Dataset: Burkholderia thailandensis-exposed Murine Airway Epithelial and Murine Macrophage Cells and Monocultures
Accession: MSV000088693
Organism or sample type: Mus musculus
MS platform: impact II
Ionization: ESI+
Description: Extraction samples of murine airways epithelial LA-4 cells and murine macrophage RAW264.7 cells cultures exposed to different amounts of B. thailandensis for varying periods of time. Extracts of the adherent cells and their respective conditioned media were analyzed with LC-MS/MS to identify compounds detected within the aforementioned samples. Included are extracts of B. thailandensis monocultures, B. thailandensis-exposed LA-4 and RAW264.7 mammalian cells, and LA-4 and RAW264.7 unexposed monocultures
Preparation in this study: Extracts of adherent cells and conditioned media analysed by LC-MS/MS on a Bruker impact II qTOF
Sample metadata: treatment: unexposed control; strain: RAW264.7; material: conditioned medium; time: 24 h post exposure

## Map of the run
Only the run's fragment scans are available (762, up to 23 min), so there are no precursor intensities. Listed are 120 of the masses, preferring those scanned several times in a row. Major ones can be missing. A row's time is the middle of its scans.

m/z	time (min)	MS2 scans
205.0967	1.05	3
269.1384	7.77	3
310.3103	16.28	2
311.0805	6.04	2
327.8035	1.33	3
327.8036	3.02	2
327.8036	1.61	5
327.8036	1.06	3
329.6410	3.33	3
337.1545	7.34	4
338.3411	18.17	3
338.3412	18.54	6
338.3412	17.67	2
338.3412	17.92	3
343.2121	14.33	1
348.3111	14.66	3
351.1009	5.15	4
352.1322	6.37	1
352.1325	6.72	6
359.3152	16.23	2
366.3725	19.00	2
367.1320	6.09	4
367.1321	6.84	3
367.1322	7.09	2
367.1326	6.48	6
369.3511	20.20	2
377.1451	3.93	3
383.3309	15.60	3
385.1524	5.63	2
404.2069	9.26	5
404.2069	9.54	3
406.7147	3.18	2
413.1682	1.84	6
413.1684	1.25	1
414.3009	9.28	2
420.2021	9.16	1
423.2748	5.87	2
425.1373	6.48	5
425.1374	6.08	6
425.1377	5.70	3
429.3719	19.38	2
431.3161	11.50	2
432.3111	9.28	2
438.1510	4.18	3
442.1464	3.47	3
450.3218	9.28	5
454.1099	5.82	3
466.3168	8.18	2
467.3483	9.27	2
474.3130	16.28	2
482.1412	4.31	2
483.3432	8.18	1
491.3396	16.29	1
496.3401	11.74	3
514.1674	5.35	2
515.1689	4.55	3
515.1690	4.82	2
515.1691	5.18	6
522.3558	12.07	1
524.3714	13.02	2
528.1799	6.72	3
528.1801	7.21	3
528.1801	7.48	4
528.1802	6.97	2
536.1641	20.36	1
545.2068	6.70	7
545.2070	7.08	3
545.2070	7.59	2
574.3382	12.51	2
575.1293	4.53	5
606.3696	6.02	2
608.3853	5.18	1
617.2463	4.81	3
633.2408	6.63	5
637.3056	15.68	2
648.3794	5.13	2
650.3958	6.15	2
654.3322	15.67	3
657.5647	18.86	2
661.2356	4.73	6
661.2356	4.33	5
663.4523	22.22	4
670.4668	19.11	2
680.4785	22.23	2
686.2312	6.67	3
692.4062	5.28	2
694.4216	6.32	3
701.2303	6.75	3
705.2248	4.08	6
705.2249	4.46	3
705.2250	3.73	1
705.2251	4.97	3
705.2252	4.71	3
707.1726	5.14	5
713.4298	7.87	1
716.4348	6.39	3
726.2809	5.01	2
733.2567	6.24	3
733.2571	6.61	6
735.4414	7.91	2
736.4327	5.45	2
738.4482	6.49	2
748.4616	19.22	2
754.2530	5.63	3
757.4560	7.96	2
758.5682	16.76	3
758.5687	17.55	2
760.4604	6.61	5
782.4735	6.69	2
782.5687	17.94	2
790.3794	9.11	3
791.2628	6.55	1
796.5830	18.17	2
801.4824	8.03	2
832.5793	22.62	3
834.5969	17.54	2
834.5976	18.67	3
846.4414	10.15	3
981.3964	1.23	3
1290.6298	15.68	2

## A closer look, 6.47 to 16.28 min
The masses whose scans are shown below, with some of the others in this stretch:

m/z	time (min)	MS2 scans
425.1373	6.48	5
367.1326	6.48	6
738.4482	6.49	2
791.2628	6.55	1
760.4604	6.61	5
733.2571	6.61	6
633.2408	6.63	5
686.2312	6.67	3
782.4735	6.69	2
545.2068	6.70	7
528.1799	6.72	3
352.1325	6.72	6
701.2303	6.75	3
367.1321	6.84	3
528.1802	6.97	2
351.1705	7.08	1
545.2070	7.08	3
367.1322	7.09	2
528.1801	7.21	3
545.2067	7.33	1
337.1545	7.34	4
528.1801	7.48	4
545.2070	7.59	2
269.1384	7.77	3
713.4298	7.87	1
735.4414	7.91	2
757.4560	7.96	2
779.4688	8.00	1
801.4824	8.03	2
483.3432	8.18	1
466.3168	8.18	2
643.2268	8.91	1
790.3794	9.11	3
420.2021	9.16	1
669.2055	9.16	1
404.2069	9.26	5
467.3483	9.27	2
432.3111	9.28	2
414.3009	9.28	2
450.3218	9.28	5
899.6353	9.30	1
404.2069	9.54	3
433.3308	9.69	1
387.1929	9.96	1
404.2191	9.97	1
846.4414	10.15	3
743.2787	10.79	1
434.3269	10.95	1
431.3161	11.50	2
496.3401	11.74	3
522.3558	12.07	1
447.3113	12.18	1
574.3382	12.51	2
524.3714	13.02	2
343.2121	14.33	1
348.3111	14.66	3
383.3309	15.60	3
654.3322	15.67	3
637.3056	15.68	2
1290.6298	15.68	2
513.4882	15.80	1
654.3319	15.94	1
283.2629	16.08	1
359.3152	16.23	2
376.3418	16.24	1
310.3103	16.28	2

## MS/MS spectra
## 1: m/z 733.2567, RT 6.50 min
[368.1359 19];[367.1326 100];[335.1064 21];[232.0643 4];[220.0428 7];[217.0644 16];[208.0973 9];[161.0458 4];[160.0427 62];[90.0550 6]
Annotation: The ion is C34H45N4O10S2+.
Annotated peaks:
232.0643 C9H14NO4S+
220.0428 C11H10NO2S+
208.0973 C11H14NO3+
160.0427 C6H10NO2S+
90.0550 C3H8NO2+

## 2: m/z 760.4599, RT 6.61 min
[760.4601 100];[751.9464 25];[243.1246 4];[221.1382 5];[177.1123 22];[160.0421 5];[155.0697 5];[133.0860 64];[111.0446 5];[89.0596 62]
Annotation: By mass alone: 133.0860 C6H13O3+, 111.0446 C6H7O2+, 89.0596 C4H9O2+. Possible markers: 133.0860 (polyethylene glycol unit), 89.0596 (polyethylene glycol unit).

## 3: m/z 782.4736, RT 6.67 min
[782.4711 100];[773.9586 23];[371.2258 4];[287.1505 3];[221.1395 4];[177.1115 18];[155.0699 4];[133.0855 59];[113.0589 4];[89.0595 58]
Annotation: Ion formula probably C34H72NO18+.
Annotated peaks:
782.4711 C34H72NO18+ precursor
371.2258 C16H35O9+
221.1395 C10H21O5+
177.1115 C8H17O4+
155.0699 C8H11O3+
133.0855 C6H13O3+
113.0589 C6H9O2+
89.0595 C4H9O2+

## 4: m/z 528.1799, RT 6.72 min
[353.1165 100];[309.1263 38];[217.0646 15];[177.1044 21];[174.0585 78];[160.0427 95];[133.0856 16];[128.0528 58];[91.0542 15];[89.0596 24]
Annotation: Ion C26H30N3O7S+, likely [M+H]+ of C26H29N3O7S; structure open.
Structure candidates for C26H29N3O7S [M+H]+, most likely first:
CC1(C)SC(C(NC(=O)Cc2ccccc2)C(=O)O)N(C(=O)CNC(=O)Cc2ccccc2)C1C(=O)O (0.19)
not listed (0.81)
Annotated peaks:
177.1044 C7H17N2OS+
174.0585 C7H12NO2S+
160.0427 C6H10NO2S+
128.0528 C6H10NS+
91.0542 C7H7+

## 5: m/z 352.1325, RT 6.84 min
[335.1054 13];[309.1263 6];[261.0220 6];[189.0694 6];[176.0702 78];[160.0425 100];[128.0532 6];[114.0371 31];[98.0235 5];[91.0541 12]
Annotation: Putatively Penicillin G (C16H18N2O4S, [M+NH4]+): CC1(C)SC2C(NC(=O)Cc3ccccc3)C(=O)N2C1C(=O)O.
Annotated peaks:
176.0702 C10H10NO2+
160.0425 C6H10NO2S+
114.0371 C5H8NS+
98.0235 C4H4NO2+
91.0541 C7H7+ benzyl/tropylium

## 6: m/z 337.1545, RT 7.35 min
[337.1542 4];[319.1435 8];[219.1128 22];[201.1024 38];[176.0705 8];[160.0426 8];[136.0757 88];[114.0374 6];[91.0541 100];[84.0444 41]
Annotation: The ion is C20H21N2O3+.
Annotated peaks:
337.1542 C20H21N2O3+ precursor
319.1435 C20H19N2O2+
219.1128 C12H15N2O2+
201.1024 C12H13N2O+
176.0705 C10H10NO2+
136.0757 C8H10NO+
91.0541 C7H7+
84.0444 C4H6NO+

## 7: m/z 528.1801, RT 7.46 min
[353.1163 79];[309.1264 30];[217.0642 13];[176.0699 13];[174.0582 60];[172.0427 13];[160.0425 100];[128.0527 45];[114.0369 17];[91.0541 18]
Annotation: Ion C26H30N3O7S+, likely [M+H]+ of C26H29N3O7S; structure open.
Structure candidates for C26H29N3O7S [M+H]+, most likely first:
CC1(C)SC(C(NC(=O)Cc2ccccc2)C(=O)O)N(C(=O)CNC(=O)Cc2ccccc2)C1C(=O)O (0.19)
not listed (0.81)
Annotated peaks:
176.0699 C10H10NO2+
174.0582 C7H12NO2S+
172.0427 C7H10NO2S+
160.0425 C6H10NO2S+
128.0527 C6H10NS+
114.0369 C5H8NS+
91.0541 C7H7+

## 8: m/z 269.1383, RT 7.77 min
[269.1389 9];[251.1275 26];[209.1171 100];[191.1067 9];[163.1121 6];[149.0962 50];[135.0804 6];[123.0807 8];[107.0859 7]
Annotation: The ion is C14H21O5+.
Annotated peaks:
269.1389 C14H21O5+ precursor
251.1275 C14H19O4+
209.1171 C12H17O3+
191.1067 C12H15O2+
163.1121 C11H15O+
149.0962 C10H13O+
135.0804 C9H11O+
123.0807 C8H11O+
107.0859 C8H11+

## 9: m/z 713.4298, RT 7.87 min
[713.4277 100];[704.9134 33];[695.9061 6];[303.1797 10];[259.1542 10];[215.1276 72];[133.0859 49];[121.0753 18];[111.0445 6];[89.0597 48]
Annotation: By mass alone: 121.0753 C7H9N2+, 111.0445 C6H7O2+, 89.0597 C4H9O2+. Possible markers: 89.0597 (polyethylene glycol unit).

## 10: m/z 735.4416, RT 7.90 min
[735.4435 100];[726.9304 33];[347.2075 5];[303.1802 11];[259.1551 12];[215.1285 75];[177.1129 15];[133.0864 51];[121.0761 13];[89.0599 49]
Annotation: By mass alone: 133.0864 C6H13O3+, 121.0761 C7H9N2+, 89.0599 C4H9O2+. Possible markers: 133.0864 (polyethylene glycol unit), 89.0599 (polyethylene glycol unit).

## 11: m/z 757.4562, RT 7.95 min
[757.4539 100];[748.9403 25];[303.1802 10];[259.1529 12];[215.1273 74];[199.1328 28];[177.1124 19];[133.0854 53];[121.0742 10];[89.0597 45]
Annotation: By mass alone: 89.0597 C4H9O2+. Possible markers: 89.0597 (polyethylene glycol unit).

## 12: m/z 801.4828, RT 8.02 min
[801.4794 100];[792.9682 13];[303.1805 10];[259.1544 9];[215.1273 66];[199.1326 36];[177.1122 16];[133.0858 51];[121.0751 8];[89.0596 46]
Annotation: By mass alone: 121.0751 C7H9N2+, 89.0596 C4H9O2+. Possible markers: 89.0596 (polyethylene glycol unit).

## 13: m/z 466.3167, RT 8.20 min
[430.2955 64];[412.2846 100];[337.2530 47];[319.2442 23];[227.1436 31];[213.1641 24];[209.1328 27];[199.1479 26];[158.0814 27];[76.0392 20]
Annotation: C26H43NO6, [M+H]+: glycocholic acid or an isomer (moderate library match). CC(CCC(=O)NCC(=O)O)C1CCC2C3C(O)CC4CC(O)CCC4(C)C3CC(O)C12C.
Annotated peaks:
430.2955 C26H40NO4+
412.2846 C26H38NO3+
337.2530 C24H33O+
227.1436 C16H19O+
213.1641 C16H21+
209.1328 C16H17+
199.1479 C15H19+
158.0814 C7H12NO3+
76.0392 C2H6NO2+

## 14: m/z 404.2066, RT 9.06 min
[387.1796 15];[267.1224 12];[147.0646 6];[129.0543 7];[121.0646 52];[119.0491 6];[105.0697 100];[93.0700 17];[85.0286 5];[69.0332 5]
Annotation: The ion is C22H30NO6+.
Annotated peaks:
387.1796 C22H27O6+
267.1224 C14H19O5+
147.0646 C6H11O4+
129.0543 C6H9O3+
121.0646 C8H9O+
119.0491 C8H7O+
105.0697 C8H9+
93.0700 C7H9+
85.0286 C4H5O2+
69.0332 C4H5O+

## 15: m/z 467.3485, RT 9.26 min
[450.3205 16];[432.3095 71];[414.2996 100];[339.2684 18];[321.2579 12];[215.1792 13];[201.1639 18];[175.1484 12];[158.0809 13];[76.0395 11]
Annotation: C26H43NO5, [M+NH4]+: Glycoursodeoxycholic acid or an isomer (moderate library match). O=C(O)CNC(=O)CCC(C)C1CCC2C3C(O)CC4CC(O)CCC4(C)C3CCC12C.
Annotated peaks:
450.3205 C26H44NO5+
432.3095 C26H42NO4+
414.2996 C26H40NO3+
339.2684 C24H35O+
321.2579 C24H33+
215.1792 C16H23+
201.1639 C15H21+
175.1484 C13H19+
158.0809 C7H12NO3+
76.0395 C2H6NO2+

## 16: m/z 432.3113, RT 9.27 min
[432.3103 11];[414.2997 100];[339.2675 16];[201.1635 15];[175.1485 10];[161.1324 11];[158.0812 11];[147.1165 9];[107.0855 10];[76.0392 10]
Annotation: Elutes with scan 15, and the two masses fit one molecule, C26H43NO5, as [M+NH4]+ there and [M+H-H2O]+ here. The ion is then C26H42NO4+.
Annotated peaks:
432.3103 C26H42NO4+ precursor
414.2997 C26H40NO3+
339.2675 C24H35O+
201.1635 C15H21+
175.1485 C13H19+
161.1324 C12H17+
158.0812 C7H12NO3+
147.1165 C11H15+
107.0855 C8H11+
76.0392 C2H6NO2+

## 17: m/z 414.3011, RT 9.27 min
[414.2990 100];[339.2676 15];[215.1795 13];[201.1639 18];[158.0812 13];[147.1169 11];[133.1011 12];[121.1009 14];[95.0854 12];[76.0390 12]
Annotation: Elutes with scan 15, and the two masses fit one molecule, C26H43NO5, as [M+NH4]+ there and [M+H-2H2O]+ here. So this ion is probably C26H40NO3+.
Annotated peaks:
414.2990 C26H40NO3+ precursor
339.2676 C24H35O+
215.1795 C16H23+
201.1639 C15H21+
158.0812 C7H12NO3+
147.1169 C11H15+
133.1011 C10H13+
121.1009 C9H13+
95.0854 C7H11+
76.0390 C2H6NO2+

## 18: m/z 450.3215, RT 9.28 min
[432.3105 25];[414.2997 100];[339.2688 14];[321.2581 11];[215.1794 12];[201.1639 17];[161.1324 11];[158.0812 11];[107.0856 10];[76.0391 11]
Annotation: Elutes with scan 15, and the two masses fit one molecule, C26H43NO5, as [M+NH4]+ there and [M+H]+ here. Neutral formula C26H43NO5 ([M+H]+); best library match Glycoursodeoxycholic acid, SMILES CC(CCC(=O)NCC(=O)O)C1CCC2C3C(O)CC4CC(O)CCC4(C)C3CCC12C. Alternative with the same formula: glycodeoxycholic acid (CC(CCC(=O)NCC(=O)O)C1CCC2C3CCC4CC(O)CCC4(C)C3CC(O)C12C).
Annotated peaks:
432.3105 C26H42NO4+
414.2997 C26H40NO3+
339.2688 C24H35O+
321.2581 C24H33+
215.1794 C16H23+
201.1639 C15H21+
161.1324 C12H17+
158.0812 C7H12NO3+
107.0856 C8H11+
76.0391 C2H6NO2+

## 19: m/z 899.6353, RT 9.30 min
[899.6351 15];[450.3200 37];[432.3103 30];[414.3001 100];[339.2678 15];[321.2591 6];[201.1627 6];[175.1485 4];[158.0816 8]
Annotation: Appears at about the same time as scan 18, and the two masses fit one molecule, C26H43NO5, as [M+H]+ there and [2M+H]+ here. So this ion is probably C52H87N2O10+.
Annotated peaks:
899.6351 C52H87N2O10+ precursor
450.3200 C26H44NO5+
432.3103 C26H42NO4+
414.3001 C26H40NO3+
339.2678 C24H35O+
321.2591 C24H33+
201.1627 C15H21+
175.1485 C13H19+
158.0816 C7H12NO3+

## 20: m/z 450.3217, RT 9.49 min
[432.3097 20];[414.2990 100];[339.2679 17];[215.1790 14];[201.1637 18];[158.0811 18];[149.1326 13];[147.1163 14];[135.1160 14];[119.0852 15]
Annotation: This mass peaks at the same time as that of scan 15, and the two masses fit one molecule, C26H43NO5, as [M+NH4]+ there and [M+H]+ here. [M+H]+ of C26H43NO5: Glycoursodeoxycholic acid, CC(CCC(=O)NCC(=O)O)C1CCC2C3C(O)CC4CC(O)CCC4(C)C3CCC12C, or an isomer much like it.
Annotated peaks:
432.3097 C26H42NO4+
414.2990 C26H40NO3+
339.2679 C24H35O+
215.1790 C16H23+
201.1637 C15H21+
158.0811 C7H12NO3+
149.1326 C11H17+
147.1163 C11H15+
135.1160 C10H15+
119.0852 C9H11+

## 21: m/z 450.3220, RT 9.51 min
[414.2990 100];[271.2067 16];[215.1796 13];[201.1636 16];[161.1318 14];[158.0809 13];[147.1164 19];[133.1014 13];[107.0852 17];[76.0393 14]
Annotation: This mass peaks at the same time as that of scan 15, and together they fit one molecule, C26H43NO5, as [M+NH4]+ there and [M+H]+ here. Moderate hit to Glycoursodeoxycholic acid, CC(CCC(=O)NCC(=O)O)C1CCC2C3C(O)CC4CC(O)CCC4(C)C3CCC12C; C26H43NO5 as [M+H]+. The formula is firmer than the structure. The spectrum does not separate it from glycodeoxycholic acid (CC(CCC(=O)NCC(=O)O)C1CCC2C3CCC4CC(O)CCC4(C)C3CC(O)C12C).
Annotated peaks:
414.2990 C26H40NO3+
215.1796 C16H23+
201.1636 C15H21+
161.1318 C12H17+
158.0809 C7H12NO3+
147.1164 C11H15+
133.1014 C10H13+
107.0852 C8H11+
76.0393 C2H6NO2+

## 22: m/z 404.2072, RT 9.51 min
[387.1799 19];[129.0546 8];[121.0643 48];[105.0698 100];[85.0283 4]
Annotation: Ion C22H30NO6+, likely [M+NH4]+ of C22H26O6; structure open.
Structure candidates for C22H26O6 [M+NH4]+, most likely first:
Cc1ccc(C2OC3COC(c4ccc(C)cc4)OC3C(C(O)CO)O2)cc1 (0.47)
Cc1ccc(C2OCC(C(O)C(O)C3COC(c4ccc(C)cc4)O3)O2)cc1 (0.09)
Cc1ccccc1C1OC2COC(c3ccccc3C)OC2C(C(O)CO)O1 (0.04)
Cc1ccc(C2OCC(C3OC(c4ccc(C)cc4)OC3C(O)CO)O2)cc1 (0.03)
not listed (0.37)
Annotated peaks:
387.1799 C22H27O6+
129.0546 C6H9O3+
121.0643 C8H9O+
105.0698 C8H9+
85.0283 C4H5O2+

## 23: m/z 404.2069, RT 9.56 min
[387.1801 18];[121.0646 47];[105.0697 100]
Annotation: Ion C22H30NO6+, likely [M+NH4]+ of C22H26O6; structure open.
Structure candidates for C22H26O6 [M+NH4]+, most likely first:
Cc1ccc(C2OC3COC(c4ccc(C)cc4)OC3C(C(O)CO)O2)cc1 (0.47)
Cc1ccc(C2OCC(C(O)C(O)C3COC(c4ccc(C)cc4)O3)O2)cc1 (0.09)
Cc1ccccc1C1OC2COC(c3ccccc3C)OC2C(C(O)CO)O1 (0.04)
Cc1ccc(C2OCC(C3OC(c4ccc(C)cc4)OC3C(O)CO)O2)cc1 (0.03)
not listed (0.37)
Annotated peaks:
387.1801 C22H27O6+
121.0646 C8H9O+
105.0697 C8H9+

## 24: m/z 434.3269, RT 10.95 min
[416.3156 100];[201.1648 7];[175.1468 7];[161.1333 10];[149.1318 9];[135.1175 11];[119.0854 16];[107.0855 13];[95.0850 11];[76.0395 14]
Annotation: Tentatively CC(CCC(=O)O)C1CCC2C3CCC4CC(NCC(=O)O)CCC4(C)C3CCC12C (C26H43NO4, [M+H]+).
Structure candidates for C26H43NO4 [M+H]+, most likely first:
CC(CCC(=O)O)C1CCC2C3CCC4CC(NCC(=O)O)CCC4(C)C3CCC12C (0.58)
Glycolithocholic acid, CC(CCC(=O)NCC(=O)O)C1CCC2C3CCC4CC(O)CCC4(C)C3CCC12C (0.17)
CC(CCC(=O)O)C1CCC2C3CCC4CC(OC(=O)CN)CCC4(C)C3CCC12C (0.04)
not listed (0.21)
Annotated peaks:
416.3156 C26H42NO3+
201.1648 C15H21+
161.1333 C12H17+
149.1318 C11H17+
135.1175 C10H15+
119.0854 C9H11+
107.0855 C8H11+
95.0850 C7H11+
76.0395 C2H6NO2+

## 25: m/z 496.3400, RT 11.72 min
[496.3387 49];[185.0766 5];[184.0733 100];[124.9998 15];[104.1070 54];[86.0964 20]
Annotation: LPC 16:0, C24H50NO7P, [M+H]+; lysophosphatidylcholine by its class-specific fragments.
Annotated peaks:
496.3387 C24H51NO7P+ precursor
184.0733 C5H15NO4P+
124.9998 C2H6O4P+
104.1070 C5H14NO+
86.0964 C5H12N+

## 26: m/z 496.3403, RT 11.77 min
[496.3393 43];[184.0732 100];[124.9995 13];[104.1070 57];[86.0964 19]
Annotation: Fragments are those of a lysophosphatidylcholine. Mass fits LPC 16:0, C24H50NO7P, as [M+H]+.
Annotated peaks:
496.3393 C24H51NO7P+ precursor
184.0732 C5H15NO4P+
124.9995 C2H6O4P+
104.1070 C5H14NO+
86.0964 C5H12N+

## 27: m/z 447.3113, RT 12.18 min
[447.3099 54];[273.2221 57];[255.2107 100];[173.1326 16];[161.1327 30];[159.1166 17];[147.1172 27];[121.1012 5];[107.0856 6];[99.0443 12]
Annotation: Ion C27H43O5+, likely [M+H]+ of C27H42O5; structure open.
Annotated peaks:
447.3099 C27H43O5+ precursor
273.2221 C19H29O+
255.2107 C19H27+
173.1326 C13H17+
161.1327 C12H17+
159.1166 C12H15+
147.1172 C11H15+
121.1012 C9H13+
107.0856 C8H11+
99.0443 C5H7O2+

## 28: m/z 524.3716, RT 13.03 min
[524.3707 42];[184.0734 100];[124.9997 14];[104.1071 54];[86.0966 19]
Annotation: Lipid: LPC 18:0 (C26H54NO7P, [M+H]+).
Annotated peaks:
524.3707 C26H55NO7P+ precursor
184.0734 C5H15NO4P+
124.9997 C2H6O4P+
104.1071 C5H14NO+
86.0966 C5H12N+

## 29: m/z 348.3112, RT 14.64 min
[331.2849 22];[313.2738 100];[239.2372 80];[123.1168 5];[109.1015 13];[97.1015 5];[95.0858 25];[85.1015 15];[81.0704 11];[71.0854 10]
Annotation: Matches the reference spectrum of MG 16:0: C19H38O4, ion [M+NH4]+. Branching and the place of the chain on the backbone are not determined.
Annotated peaks:
331.2849 C19H39O4+
313.2738 C19H37O3+
239.2372 C16H31O+
123.1168 C9H15+
109.1015 C8H13+
97.1015 C7H13+
95.0858 C7H11+
85.1015 C6H13+
81.0704 C6H9+
71.0854 C5H11+

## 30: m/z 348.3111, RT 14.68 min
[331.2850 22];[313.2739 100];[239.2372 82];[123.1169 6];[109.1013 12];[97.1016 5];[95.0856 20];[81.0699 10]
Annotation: [M+NH4]+ of MG 16:0, C19H38O4; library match, given at the level the spectrum supports. Branching and the place of the chain on the backbone are not determined.
Annotated peaks:
331.2850 C19H39O4+
313.2739 C19H37O3+
239.2372 C16H31O+
123.1169 C9H15+
109.1013 C8H13+
97.1016 C7H13+
95.0856 C7H11+
81.0699 C6H9+

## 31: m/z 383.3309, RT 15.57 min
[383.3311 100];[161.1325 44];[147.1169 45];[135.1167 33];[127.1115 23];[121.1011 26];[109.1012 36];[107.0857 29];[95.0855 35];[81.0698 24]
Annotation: The ion is C27H43O+. Likely class: Steroids and steroid derivatives.
Annotated peaks:
383.3311 C27H43O+ precursor
161.1325 C12H17+
147.1169 C11H15+
135.1167 C10H15+
127.1115 C8H15O+
121.1011 C9H13+
109.1012 C8H13+
107.0857 C8H11+
95.0855 C7H11+
81.0698 C6H9+

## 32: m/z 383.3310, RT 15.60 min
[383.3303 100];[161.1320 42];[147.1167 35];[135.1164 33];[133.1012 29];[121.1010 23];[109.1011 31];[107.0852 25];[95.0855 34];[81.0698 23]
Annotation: The ion is C27H43O+.
Structure candidates for C27H46O3 [M+H-2H2O]+, most likely first:
Dihydroxycholesterol, CC(CCCC(C)C1CCC2C3CC=C4CC(O)CCC4(C)C3CCC12C)C(O)O (0.06)
CC(CCCC(C)C1CCC2C3CC=C4CC(O)CCC4(C)C3CCC12C)COO (0.04)
not listed (0.90)
Annotated peaks:
383.3303 C27H43O+ precursor
161.1320 C12H17+
147.1167 C11H15+
135.1164 C10H15+
133.1012 C10H13+
121.1010 C9H13+
109.1011 C8H13+
107.0852 C8H11+
95.0855 C7H11+
81.0698 C6H9+

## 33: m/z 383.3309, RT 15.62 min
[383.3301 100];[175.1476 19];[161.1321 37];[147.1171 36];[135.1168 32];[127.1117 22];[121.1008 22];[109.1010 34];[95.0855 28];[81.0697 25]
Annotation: The ion is C27H43O+.
Annotated peaks:
383.3301 C27H43O+ precursor
175.1476 C13H19+
161.1321 C12H17+
147.1171 C11H15+
135.1168 C10H15+
127.1117 C8H15O+
121.1008 C9H13+
109.1010 C8H13+
95.0855 C7H11+
81.0697 C6H9+

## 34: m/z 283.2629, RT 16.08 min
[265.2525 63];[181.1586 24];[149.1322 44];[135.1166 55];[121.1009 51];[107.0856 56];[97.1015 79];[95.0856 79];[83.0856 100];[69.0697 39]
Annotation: The ion is C18H35O2+.
Annotated peaks:
265.2525 C18H33O+
181.1586 C12H21O+
149.1322 C11H17+
135.1166 C10H15+
121.1009 C9H13+
107.0856 C8H11+
97.1015 C7H13+
95.0856 C7H11+
83.0856 C6H11+
69.0697 C5H9+

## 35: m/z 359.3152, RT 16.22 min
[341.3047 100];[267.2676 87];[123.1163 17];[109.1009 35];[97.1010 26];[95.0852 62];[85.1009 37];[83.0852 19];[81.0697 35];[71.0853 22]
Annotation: Tentative: MG 18:0 (C21H42O4, [M+H]+). Branching and the place of the chain on the backbone are not determined.
Annotated peaks:
341.3047 C21H41O3+
267.2676 C18H35O+
123.1163 C9H15+
109.1009 C8H13+
97.1010 C7H13+
95.0852 C7H11+
85.1009 C6H13+
83.0852 C6H11+
81.0697 C6H9+
71.0853 C5H11+

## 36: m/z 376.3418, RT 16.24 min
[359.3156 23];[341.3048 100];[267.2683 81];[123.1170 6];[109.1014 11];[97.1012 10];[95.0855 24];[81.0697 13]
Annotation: Comes out with scan 35, and together they fit one molecule, C21H42O4, as [M+H]+ there and [M+NH4]+ here. Probably MG 18:0, C21H42O4, as [M+NH4]+.
Annotated peaks:
359.3156 C21H43O4+
341.3048 C21H41O3+
267.2683 C18H35O+
123.1170 C9H15+
109.1014 C8H13+
97.1012 C7H13+
95.0855 C7H11+
81.0697 C6H9+

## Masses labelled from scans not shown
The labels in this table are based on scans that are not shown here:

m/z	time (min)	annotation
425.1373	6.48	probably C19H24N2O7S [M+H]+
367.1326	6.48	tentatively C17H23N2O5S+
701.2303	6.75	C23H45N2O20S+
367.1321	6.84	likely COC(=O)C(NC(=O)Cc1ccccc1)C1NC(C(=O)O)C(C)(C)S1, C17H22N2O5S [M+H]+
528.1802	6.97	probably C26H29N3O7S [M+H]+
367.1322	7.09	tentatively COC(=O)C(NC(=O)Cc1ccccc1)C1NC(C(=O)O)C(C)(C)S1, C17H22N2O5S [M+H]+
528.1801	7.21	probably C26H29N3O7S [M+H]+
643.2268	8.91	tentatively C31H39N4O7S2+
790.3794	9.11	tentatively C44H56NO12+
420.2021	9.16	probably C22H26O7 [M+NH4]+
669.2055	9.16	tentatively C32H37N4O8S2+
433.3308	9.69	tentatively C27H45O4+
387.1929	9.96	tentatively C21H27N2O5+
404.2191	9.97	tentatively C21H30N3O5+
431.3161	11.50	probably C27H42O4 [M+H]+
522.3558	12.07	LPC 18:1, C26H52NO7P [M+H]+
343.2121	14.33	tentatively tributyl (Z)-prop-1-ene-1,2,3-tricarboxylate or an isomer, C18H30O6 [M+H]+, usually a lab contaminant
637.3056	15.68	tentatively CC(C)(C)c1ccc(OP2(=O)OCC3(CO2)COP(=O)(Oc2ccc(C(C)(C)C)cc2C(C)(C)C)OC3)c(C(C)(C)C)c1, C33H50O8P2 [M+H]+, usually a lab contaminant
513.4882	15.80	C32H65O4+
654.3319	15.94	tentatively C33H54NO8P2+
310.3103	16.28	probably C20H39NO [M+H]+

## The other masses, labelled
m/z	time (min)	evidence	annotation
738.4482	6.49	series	likely an ethoxylated polymer, in a series with steps of C2H4O
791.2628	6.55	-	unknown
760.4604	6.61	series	likely an ethoxylated polymer, in a series with steps of C2H4O
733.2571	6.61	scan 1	C34H45N4O10S2+
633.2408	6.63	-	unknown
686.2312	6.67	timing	probably [2M+NH4]+ of the molecule that gives 352.1325 (putatively Penicillin G)
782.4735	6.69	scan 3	tentatively C34H72NO18+, in a PEG-type series, so probably a contaminant
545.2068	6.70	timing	probably [M+NH4]+ of the molecule that gives 528.1799 (C26H29N3O7S)
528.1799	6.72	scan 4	probably C26H29N3O7S [M+H]+
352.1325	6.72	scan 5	putatively Penicillin G, C16H18N2O4S [M+NH4]+
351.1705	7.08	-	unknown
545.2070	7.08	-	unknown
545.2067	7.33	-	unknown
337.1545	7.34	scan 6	C20H21N2O3+
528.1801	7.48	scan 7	probably C26H29N3O7S [M+H]+
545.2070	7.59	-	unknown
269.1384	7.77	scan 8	C14H21O5+
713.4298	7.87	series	likely an ethoxylated polymer, in a series with steps of C2H4O
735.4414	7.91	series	likely an ethoxylated polymer, in a series with steps of C2H4O
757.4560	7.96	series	likely an ethoxylated polymer, in a series with steps of C2H4O
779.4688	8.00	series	likely an ethoxylated polymer, in a series with steps of C2H4O
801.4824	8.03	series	likely an ethoxylated polymer, in a series with steps of C2H4O
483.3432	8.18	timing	probably [M+NH4]+ of the molecule that gives 466.3168 (tentatively glycocholic acid or an isomer)
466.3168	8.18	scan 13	tentatively glycocholic acid or an isomer, C26H43NO6 [M+H]+
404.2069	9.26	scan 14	C22H30NO6+
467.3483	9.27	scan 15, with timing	probably [M+NH4]+ of the molecule that gives 450.3218 (putatively Glycoursodeoxycholic acid or an isomer)
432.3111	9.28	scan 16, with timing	probably [M+H-H2O]+ of the molecule that gives 450.3218 (putatively Glycoursodeoxycholic acid or an isomer)
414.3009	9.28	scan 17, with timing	probably [M+H-2H2O]+ of the molecule that gives 450.3218 (putatively Glycoursodeoxycholic acid or an isomer)
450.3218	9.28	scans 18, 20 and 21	putatively Glycoursodeoxycholic acid or an isomer, C26H43NO5 [M+H]+
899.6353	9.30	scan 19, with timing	probably [2M+H]+ of the molecule that gives 450.3218 (putatively Glycoursodeoxycholic acid or an isomer)
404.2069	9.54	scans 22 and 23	probably C22H26O6 [M+NH4]+
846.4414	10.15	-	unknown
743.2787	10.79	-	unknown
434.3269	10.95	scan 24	tentatively CC(CCC(=O)O)C1CCC2C3CCC4CC(NCC(=O)O)CCC4(C)C3CCC12C, C26H43NO4 [M+H]+
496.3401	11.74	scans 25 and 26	LPC 16:0, C24H50NO7P [M+H]+
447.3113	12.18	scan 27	probably C27H42O5 [M+H]+
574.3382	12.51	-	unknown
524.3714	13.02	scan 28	LPC 18:0, C26H54NO7P [M+H]+
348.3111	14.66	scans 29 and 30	putatively MG 16:0, C19H38O4 [M+NH4]+
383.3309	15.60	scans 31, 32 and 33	C27H43O+
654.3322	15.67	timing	probably [M+NH4]+ of the molecule that gives 637.3056 (C33H50O8P2), usually a lab contaminant
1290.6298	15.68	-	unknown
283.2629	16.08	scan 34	C18H35O2+
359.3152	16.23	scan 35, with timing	probably [M+H]+ of the molecule that gives 376.3418 (likely MG 18:0)
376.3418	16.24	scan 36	likely MG 18:0, C21H42O4 [M+NH4]+

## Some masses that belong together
- At 6.72 min, 2 masses probably come from one molecule, C26H29N3O7S: 528.1799 [M+H]+ and 545.2068 [M+NH4]+.
- At 6.72 min, 2 masses probably come from one molecule, putatively Penicillin G (C16H18N2O4S): 352.1325 [M+NH4]+ and 686.2312 [2M+NH4]+.
- At 8.18 min, 2 masses probably come from one molecule, tentatively glycocholic acid or an isomer (C26H43NO6): 466.3168 [M+H]+ and 483.3432 [M+NH4]+.
- At 9.28 min, 5 masses probably come from one molecule, putatively Glycoursodeoxycholic acid or an isomer (C26H43NO5): 450.3218 [M+H]+, 467.3483 [M+NH4]+, 432.3111 [M+H-H2O]+, 414.3009 [M+H-2H2O]+ and 899.6353 [2M+H]+.
- At 15.68 min, 2 masses probably come from one molecule, tentatively CC(C)(C)c1ccc(OP2(=O)OCC3(CO2)COP(=O)(Oc2ccc(C(C)(C)C)cc2C(C)(C)C)OC3)c(C(C)(C)C)c1 (C33H50O8P2), usually a lab contaminant: 637.3056 [M+H]+ and 654.3322 [M+NH4]+.
- At 16.24 min, 2 masses probably come from one molecule, likely MG 18:0 (C21H42O4): 376.3418 [M+NH4]+ and 359.3152 [M+H]+.